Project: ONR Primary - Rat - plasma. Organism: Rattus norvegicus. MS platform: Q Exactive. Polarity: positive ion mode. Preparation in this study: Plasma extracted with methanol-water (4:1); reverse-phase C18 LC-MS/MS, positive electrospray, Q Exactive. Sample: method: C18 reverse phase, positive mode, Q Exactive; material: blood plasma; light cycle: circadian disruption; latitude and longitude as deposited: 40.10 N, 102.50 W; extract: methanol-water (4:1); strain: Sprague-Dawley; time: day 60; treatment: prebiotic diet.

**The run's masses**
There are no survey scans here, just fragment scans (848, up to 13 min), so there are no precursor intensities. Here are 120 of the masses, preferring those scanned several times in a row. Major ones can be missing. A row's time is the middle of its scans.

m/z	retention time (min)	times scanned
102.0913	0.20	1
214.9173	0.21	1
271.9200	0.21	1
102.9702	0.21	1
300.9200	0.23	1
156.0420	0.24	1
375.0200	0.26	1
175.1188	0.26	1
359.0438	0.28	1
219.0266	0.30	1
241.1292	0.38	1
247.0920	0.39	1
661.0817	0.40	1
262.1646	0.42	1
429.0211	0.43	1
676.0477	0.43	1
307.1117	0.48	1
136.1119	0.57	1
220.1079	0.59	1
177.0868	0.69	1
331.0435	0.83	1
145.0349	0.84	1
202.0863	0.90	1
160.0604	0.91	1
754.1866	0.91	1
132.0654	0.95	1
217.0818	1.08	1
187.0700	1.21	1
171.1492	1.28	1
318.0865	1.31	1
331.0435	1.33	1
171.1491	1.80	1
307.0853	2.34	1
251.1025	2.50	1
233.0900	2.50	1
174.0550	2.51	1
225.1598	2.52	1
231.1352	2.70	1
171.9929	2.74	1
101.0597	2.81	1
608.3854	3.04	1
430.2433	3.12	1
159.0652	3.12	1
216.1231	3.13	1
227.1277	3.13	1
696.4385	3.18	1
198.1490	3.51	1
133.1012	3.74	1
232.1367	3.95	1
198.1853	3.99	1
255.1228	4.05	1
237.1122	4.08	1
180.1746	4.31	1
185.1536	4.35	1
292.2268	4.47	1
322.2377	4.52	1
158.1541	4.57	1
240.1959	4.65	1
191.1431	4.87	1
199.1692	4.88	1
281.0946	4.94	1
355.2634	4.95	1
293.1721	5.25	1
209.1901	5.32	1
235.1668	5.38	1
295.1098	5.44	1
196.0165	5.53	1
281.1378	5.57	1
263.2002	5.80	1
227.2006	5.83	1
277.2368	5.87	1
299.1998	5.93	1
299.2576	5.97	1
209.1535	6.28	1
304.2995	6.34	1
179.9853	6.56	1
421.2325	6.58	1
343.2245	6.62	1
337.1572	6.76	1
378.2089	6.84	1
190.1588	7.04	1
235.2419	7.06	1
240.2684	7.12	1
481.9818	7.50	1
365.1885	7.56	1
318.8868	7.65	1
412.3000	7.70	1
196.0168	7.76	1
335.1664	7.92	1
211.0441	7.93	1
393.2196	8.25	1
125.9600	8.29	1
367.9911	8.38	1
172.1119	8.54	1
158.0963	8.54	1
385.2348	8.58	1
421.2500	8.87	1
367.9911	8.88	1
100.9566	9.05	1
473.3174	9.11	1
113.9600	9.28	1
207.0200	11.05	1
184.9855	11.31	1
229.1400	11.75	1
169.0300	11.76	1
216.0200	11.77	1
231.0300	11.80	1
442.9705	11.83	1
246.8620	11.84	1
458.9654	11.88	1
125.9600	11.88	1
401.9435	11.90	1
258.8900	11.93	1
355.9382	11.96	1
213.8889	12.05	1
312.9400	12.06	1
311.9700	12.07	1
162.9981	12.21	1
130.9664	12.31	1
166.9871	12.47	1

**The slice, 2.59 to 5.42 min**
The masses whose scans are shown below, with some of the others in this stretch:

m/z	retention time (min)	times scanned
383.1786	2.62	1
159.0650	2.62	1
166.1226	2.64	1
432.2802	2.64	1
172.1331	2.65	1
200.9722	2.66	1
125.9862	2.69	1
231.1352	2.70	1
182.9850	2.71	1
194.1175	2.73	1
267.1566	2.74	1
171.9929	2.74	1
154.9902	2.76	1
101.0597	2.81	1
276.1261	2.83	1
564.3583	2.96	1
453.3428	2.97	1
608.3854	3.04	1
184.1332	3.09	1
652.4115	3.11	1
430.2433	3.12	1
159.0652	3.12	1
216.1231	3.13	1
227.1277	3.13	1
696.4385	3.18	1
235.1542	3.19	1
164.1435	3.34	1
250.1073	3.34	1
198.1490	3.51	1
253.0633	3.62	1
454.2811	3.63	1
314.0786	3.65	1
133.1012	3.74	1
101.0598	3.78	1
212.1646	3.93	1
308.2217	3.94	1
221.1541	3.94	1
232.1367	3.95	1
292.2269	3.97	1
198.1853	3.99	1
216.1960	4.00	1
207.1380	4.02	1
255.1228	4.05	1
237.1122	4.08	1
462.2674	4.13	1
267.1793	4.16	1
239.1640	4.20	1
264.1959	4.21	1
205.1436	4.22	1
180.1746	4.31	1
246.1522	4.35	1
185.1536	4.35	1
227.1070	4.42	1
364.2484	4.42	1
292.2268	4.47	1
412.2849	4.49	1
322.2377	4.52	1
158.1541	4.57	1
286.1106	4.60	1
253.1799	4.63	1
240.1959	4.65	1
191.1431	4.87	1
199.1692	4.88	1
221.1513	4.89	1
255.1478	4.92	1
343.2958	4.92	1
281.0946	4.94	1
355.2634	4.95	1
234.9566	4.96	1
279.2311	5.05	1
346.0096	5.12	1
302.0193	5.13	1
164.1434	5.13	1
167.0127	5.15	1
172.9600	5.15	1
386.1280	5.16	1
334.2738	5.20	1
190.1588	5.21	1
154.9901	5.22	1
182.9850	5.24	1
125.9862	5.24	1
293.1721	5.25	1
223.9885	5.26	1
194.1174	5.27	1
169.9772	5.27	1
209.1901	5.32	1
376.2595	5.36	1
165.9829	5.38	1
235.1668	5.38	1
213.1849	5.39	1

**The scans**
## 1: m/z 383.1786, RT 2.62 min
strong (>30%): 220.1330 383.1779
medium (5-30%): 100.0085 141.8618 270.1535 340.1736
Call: Tentative composition C22H27N2O2S+.
Assigned peaks:
  m/z 220.1330 C13H18NO2+
  m/z 340.1736 C21H26NOS+ (loss of HNCO)
  m/z 383.1779 C22H27N2O2S+ precursor

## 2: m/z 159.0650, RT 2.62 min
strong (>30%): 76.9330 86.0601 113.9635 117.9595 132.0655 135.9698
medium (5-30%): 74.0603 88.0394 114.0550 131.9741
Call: Tentative composition C7H11O4+. This scan alone may not settle the call. Much of the strong signal is not assigned to this ion.

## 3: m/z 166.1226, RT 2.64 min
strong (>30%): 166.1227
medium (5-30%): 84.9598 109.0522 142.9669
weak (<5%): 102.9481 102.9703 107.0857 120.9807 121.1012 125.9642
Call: Tentative composition C10H16NO+.

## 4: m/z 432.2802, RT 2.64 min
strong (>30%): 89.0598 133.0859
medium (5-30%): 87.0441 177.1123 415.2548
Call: [M+NH4]+ of C18H38O10, probably Nonaethylene glycol, OCCOCCOCCOCCOCCOCCOCCOCCOCCO. Class: Organooxygen compounds.
Assigned peaks:
  m/z 87.0441 C4H7O2+
  m/z 89.0598 C4H9O2+ from *CCOCCO
  m/z 133.0859 C6H13O3+ from *CCOCCOCCO
  m/z 177.1123 C8H17O4+ from *CCOCCOCCOCCO
  m/z 415.2548 C18H39O10+ (loss of NH3)
Chance of each structure for C18H38O10 [M+NH4]+:
  Nonaethylene glycol, OCCOCCOCCOCCOCCOCCOCCOCCOCCO 88%
  not listed 12%

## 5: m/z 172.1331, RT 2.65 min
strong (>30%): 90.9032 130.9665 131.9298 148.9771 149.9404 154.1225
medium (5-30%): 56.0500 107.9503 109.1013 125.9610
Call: The ion is C9H18NO2+. This scan alone may not settle the call. Much of the strong signal is not assigned to this ion.

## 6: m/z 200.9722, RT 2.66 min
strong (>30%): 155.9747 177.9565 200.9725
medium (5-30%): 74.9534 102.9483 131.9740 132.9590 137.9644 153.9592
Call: Likely inorganic or metal-containing ion.

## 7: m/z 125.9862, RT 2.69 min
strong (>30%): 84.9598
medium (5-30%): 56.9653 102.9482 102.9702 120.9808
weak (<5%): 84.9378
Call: Likely inorganic or metal-containing ion.

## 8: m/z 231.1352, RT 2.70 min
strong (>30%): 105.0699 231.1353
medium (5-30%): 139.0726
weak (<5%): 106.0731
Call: Tentatively 2-N-[(2-methylphenyl)methyl]-1,3,5-triazine-2,4,6-triamine, Cc1ccccc1CNc1nc(N)nc(N)n1 (C11H14N6, [M+H]+).
Chance of each structure for C11H14N6 [M+H]+:
  2-N-[(2-methylphenyl)methyl]-1,3,5-triazine-2,4,6-triamine, Cc1ccccc1CNc1nc(N)nc(N)n1 51%
  2-N-[(4-methylphenyl)methyl]-1,3,5-triazine-2,4,6-triamine, Cc1ccc(CNc2nc(N)nc(N)n2)cc1 4%
  not listed 45%

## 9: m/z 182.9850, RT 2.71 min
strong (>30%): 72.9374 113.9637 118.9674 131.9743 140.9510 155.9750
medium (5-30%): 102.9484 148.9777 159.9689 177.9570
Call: Likely inorganic or metal-containing ion.

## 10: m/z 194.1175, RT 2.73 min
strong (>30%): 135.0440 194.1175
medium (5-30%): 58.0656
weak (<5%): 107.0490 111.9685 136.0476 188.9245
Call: Tentatively (4-carboxyphenyl)methyl-trimethylazanium, C[N+](C)(C)Cc1ccc(C(=O)O)cc1 or a related isomer (C11H16NO2, [M]+).
Assigned peaks:
  m/z 58.0656 C3H8N+
  m/z 107.0490 C7H7O+ (loss of C4H9NO)
  m/z 135.0440 C8H7O2+ (loss of C3H9N)
  m/z 194.1175 C11H16NO2+ precursor
Chance of each structure for C11H16NO2 [M]+:
  (4-carboxyphenyl)methyl-trimethylazanium, C[N+](C)(C)Cc1ccc(C(=O)O)cc1 41%
  (3-carboxyphenyl)methyl-trimethylazanium, C[N+](C)(C)Cc1cccc(C(=O)O)c1 6%
  not listed 53%

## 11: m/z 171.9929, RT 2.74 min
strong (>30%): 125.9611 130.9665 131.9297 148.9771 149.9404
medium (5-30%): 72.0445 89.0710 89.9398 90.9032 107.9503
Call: Likely inorganic or metal-containing ion.

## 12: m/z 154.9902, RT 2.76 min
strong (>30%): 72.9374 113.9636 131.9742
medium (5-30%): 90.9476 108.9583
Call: Likely inorganic or metal-containing ion.

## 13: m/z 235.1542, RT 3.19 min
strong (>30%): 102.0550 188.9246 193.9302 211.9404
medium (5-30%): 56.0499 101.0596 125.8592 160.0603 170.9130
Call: Formula: undetermined. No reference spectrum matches.

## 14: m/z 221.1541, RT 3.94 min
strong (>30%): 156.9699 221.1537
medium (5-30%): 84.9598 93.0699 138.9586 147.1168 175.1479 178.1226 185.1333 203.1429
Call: Tentative composition C14H21O2+. The call may need more than this one scan. Much of the strong signal is not assigned to this ion.

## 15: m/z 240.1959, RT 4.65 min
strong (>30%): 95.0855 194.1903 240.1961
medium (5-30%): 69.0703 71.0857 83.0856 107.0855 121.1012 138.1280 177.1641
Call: Tentative composition C14H26NO2+. The call may need more than this one scan.
Assigned peaks:
  m/z 69.0703 C5H9+
  m/z 71.0857 C5H11+
  m/z 83.0856 C6H11+
  m/z 95.0855 C7H11+
  m/z 107.0855 C8H11+
  m/z 121.1012 C9H13+
  m/z 138.1280 C9H16N+
  m/z 177.1641 C13H21+ (loss of CH5NO2)
  m/z 194.1903 C13H24N+ (loss of CH2O2)
  m/z 240.1961 C14H26NO2+ precursor

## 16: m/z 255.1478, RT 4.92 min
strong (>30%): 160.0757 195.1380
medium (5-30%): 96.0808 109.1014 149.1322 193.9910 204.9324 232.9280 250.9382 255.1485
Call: Formula: undetermined. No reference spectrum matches.

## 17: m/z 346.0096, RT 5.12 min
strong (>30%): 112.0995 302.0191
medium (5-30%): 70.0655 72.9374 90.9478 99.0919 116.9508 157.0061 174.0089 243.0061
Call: Reads as iron adduct ion (FeC10H14N2O8+).

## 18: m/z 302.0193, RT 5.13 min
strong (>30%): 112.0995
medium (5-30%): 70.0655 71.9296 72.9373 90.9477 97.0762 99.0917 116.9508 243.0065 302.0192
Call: Formula: undetermined. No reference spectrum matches.

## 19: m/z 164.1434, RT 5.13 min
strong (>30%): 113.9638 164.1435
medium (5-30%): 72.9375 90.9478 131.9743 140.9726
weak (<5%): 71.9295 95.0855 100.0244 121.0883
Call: Likely inorganic or metal-containing ion.

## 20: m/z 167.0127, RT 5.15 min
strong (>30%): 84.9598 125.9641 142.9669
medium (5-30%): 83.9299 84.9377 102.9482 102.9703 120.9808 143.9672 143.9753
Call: Likely inorganic or metal-containing ion.

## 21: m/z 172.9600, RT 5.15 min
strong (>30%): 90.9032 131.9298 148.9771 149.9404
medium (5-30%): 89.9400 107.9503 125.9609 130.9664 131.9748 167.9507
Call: Likely inorganic or metal-containing ion.

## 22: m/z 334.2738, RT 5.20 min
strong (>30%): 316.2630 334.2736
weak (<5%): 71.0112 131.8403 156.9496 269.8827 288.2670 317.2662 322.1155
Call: The ion is C21H36NO2+. This scan alone may not settle the call.
Assigned peaks:
  m/z 316.2630 C21H34NO+ (loss of H2O)
  m/z 334.2736 C21H36NO2+ precursor
Chance of each structure for C21H35NO2 [M+H]+:
  Preubetain H, CC(O)CCCCCCCC1CC(O)C(Cc2ccccc2)N1C 6%
  CC(O)C1CCC2C3CCC4N(C)C(=O)CCC4(C)C3CCC12C 4%
  Preubetain I, CCC(O)CCCCCCC1CC(O)C(Cc2ccccc2)N1C 3%
  not listed 87%

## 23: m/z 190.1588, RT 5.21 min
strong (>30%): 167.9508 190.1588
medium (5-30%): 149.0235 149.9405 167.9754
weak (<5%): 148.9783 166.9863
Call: Tentative composition C13H20N+. Another ion of the same compound would help confirm this.

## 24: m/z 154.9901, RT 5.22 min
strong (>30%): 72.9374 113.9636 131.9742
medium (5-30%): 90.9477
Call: Likely inorganic or metal-containing ion.

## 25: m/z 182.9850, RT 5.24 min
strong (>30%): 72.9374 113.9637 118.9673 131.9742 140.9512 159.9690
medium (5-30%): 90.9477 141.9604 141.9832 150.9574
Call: Likely inorganic or metal-containing ion.

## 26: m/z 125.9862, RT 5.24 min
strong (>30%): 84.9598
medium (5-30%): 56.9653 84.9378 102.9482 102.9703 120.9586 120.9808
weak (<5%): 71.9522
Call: Likely inorganic or metal-containing ion.

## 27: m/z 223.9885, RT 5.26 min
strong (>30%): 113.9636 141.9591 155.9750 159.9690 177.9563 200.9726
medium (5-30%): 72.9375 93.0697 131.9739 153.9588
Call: Likely inorganic or metal-containing ion.

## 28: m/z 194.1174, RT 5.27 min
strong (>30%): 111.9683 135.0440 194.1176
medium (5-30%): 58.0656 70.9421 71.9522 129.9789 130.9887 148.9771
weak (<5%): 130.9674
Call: Tentatively (4-carboxyphenyl)methyl-trimethylazanium, C[N+](C)(C)Cc1ccc(C(=O)O)cc1 (C11H16NO2, [M]+).

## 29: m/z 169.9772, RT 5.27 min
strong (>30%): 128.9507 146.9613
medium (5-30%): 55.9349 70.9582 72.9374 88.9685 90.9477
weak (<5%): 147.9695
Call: Likely inorganic or metal-containing ion.

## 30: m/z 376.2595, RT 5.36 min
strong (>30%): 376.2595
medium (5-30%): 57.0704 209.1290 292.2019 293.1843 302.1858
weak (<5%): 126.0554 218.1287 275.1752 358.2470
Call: [M+H]+ of C21H33N3O3, probably CC(C)(C)C(=O)Nc1cc(NC(=O)C(C)(C)C)cc(NC(=O)C(C)(C)C)c1.
Assigned peaks:
  m/z 57.0704 C4H9+ from *C(C)(C)C
  m/z 126.0554 C6H8NO2+
  m/z 209.1290 C11H17N2O2+
  m/z 218.1287 C12H16N3O+
  m/z 275.1752 C16H23N2O2+ from *c1cc(NC(=O)C(C)(C)C)cc(NC(=O)C(C)(C)C)c1
  m/z 292.2019 C16H26N3O2+ from *Nc1cc(NC(=O)C(C)(C)C)cc(NC(=O)C(C)(C)C)c1
  m/z 302.1858 C17H24N3O2+ (loss of C4H10O)
  m/z 376.2595 C21H34N3O3+ precursor
Chance of each structure for C21H33N3O3 [M+H]+:
  CC(C)(C)C(=O)Nc1cc(NC(=O)C(C)(C)C)cc(NC(=O)C(C)(C)C)c1 75%
  not listed 25%

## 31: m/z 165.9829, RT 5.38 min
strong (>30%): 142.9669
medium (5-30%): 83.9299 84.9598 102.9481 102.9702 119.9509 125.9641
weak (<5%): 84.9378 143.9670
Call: Likely inorganic or metal-containing ion.

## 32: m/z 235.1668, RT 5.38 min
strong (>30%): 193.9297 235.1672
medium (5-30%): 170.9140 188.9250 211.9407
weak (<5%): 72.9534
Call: Tentative composition C13H24NaO2+. Another ion of the same compound would help confirm this.

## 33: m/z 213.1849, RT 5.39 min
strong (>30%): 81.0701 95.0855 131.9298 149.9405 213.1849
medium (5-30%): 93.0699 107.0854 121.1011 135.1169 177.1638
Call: Ion C13H25O2+, likely [M+H]+ of C13H24O2; structure open.

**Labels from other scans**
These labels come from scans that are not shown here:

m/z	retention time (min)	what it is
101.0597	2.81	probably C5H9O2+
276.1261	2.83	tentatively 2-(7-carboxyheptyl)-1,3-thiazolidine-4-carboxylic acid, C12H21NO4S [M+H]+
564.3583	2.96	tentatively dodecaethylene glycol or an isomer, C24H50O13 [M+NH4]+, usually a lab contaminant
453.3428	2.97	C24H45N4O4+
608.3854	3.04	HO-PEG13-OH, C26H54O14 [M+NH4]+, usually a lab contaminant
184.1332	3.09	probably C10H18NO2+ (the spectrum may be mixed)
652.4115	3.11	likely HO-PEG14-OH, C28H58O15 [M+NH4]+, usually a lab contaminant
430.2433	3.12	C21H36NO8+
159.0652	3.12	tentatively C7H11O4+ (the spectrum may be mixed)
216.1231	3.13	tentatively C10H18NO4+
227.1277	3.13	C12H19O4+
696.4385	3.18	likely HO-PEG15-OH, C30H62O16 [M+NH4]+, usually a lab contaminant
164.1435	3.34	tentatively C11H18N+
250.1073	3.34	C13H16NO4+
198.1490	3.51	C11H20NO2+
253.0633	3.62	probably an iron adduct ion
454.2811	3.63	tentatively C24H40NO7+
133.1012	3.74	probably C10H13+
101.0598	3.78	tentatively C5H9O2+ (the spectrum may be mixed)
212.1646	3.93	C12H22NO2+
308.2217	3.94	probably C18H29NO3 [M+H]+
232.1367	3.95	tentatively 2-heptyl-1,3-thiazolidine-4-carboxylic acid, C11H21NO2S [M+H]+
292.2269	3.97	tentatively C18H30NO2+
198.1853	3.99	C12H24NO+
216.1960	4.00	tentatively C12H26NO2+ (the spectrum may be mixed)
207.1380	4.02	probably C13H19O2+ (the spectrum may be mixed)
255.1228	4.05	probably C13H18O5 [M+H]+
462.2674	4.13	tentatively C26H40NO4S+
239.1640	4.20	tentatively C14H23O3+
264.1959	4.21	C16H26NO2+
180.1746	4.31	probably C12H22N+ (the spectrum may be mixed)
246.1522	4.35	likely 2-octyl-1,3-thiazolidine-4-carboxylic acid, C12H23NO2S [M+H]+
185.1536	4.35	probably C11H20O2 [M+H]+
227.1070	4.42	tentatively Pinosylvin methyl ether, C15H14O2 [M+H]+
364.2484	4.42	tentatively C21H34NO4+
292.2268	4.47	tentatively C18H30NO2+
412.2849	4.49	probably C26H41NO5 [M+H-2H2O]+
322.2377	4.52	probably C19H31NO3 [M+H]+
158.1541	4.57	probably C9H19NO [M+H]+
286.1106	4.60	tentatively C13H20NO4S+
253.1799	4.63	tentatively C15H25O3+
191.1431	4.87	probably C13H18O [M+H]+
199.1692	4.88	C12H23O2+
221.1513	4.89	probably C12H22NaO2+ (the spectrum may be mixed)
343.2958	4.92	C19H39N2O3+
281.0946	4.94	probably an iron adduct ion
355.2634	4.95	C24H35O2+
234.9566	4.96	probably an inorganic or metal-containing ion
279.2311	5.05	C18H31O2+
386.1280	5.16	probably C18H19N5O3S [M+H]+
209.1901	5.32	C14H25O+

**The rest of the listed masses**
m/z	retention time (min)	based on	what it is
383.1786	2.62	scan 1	tentatively C22H27N2O2S+
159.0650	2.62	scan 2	tentatively C7H11O4+ (the spectrum may be mixed)
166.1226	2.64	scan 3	tentatively C10H16NO+
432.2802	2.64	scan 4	likely Nonaethylene glycol, C18H38O10 [M+NH4]+, usually a lab contaminant
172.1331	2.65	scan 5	probably C9H18NO2+ (the spectrum may be mixed)
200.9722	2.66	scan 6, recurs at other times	probably an inorganic or metal-containing ion (perhaps background, or a peak's tail)
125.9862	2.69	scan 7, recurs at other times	probably an inorganic or metal-containing ion (perhaps background, or a peak's tail)
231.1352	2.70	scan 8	tentatively 2-N-[(2-methylphenyl)methyl]-1,3,5-triazine-2,4,6-triamine, C11H14N6 [M+H]+
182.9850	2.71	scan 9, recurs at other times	probably an inorganic or metal-containing ion (perhaps background, or a peak's tail)
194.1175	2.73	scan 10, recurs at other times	tentatively (4-carboxyphenyl)methyl-trimethylazanium or an isomer, C11H16NO2 [M]+, usually a lab contaminant (perhaps background, or a peak's tail)
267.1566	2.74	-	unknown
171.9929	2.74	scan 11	probably an inorganic or metal-containing ion
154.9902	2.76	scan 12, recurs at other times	probably an inorganic or metal-containing ion (perhaps background, or a peak's tail)
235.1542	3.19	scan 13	unknown
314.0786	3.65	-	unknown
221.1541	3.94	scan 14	tentatively C14H21O2+ (the spectrum may be mixed)
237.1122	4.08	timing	probably [M+H-H2O]+ of the molecule that gives 255.1228 (C13H18O5)
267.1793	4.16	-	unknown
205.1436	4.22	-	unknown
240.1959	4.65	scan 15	tentatively C14H26NO2+
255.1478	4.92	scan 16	unknown
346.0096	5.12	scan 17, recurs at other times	probably an iron adduct ion (perhaps background, or a peak's tail)
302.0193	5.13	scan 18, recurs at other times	unknown (perhaps background, or a peak's tail)
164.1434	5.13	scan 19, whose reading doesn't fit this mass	unknown
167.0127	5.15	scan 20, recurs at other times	probably an inorganic or metal-containing ion (perhaps background, or a peak's tail)
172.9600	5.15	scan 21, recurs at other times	probably an inorganic or metal-containing ion (perhaps background, or a peak's tail)
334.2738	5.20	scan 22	probably C21H36NO2+
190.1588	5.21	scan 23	tentatively C13H20N+
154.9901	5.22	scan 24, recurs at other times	probably an inorganic or metal-containing ion (perhaps background, or a peak's tail)
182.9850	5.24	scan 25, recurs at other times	probably an inorganic or metal-containing ion (perhaps background, or a peak's tail)
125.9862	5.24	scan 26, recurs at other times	probably an inorganic or metal-containing ion (perhaps background, or a peak's tail)
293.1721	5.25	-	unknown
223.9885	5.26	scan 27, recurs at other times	probably an inorganic or metal-containing ion (perhaps background, or a peak's tail)
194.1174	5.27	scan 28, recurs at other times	tentatively (4-carboxyphenyl)methyl-trimethylazanium, C11H16NO2 [M]+, usually a lab contaminant (perhaps background, or a peak's tail)
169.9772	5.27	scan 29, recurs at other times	probably an inorganic or metal-containing ion (perhaps background, or a peak's tail)
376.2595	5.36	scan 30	likely CC(C)(C)C(=O)Nc1cc(NC(=O)C(C)(C)C)cc(NC(=O)C(C)(C)C)c1, C21H33N3O3 [M+H]+, usually a lab contaminant
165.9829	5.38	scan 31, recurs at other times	probably an inorganic or metal-containing ion (perhaps background, or a peak's tail)
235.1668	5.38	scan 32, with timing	probably [M+Na]+ of the molecule that gives 213.1849 (C13H24O2)
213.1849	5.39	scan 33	probably C13H24O2 [M+H]+

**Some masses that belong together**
- At 4.05 min, 2 masses probably come from one molecule, C13H18O5: 255.1228 [M+H]+ and 237.1122 [M+H-H2O]+.
- At 5.39 min, 2 masses probably come from one molecule, C13H24O2: 213.1849 [M+H]+ and 235.1668 [M+Na]+.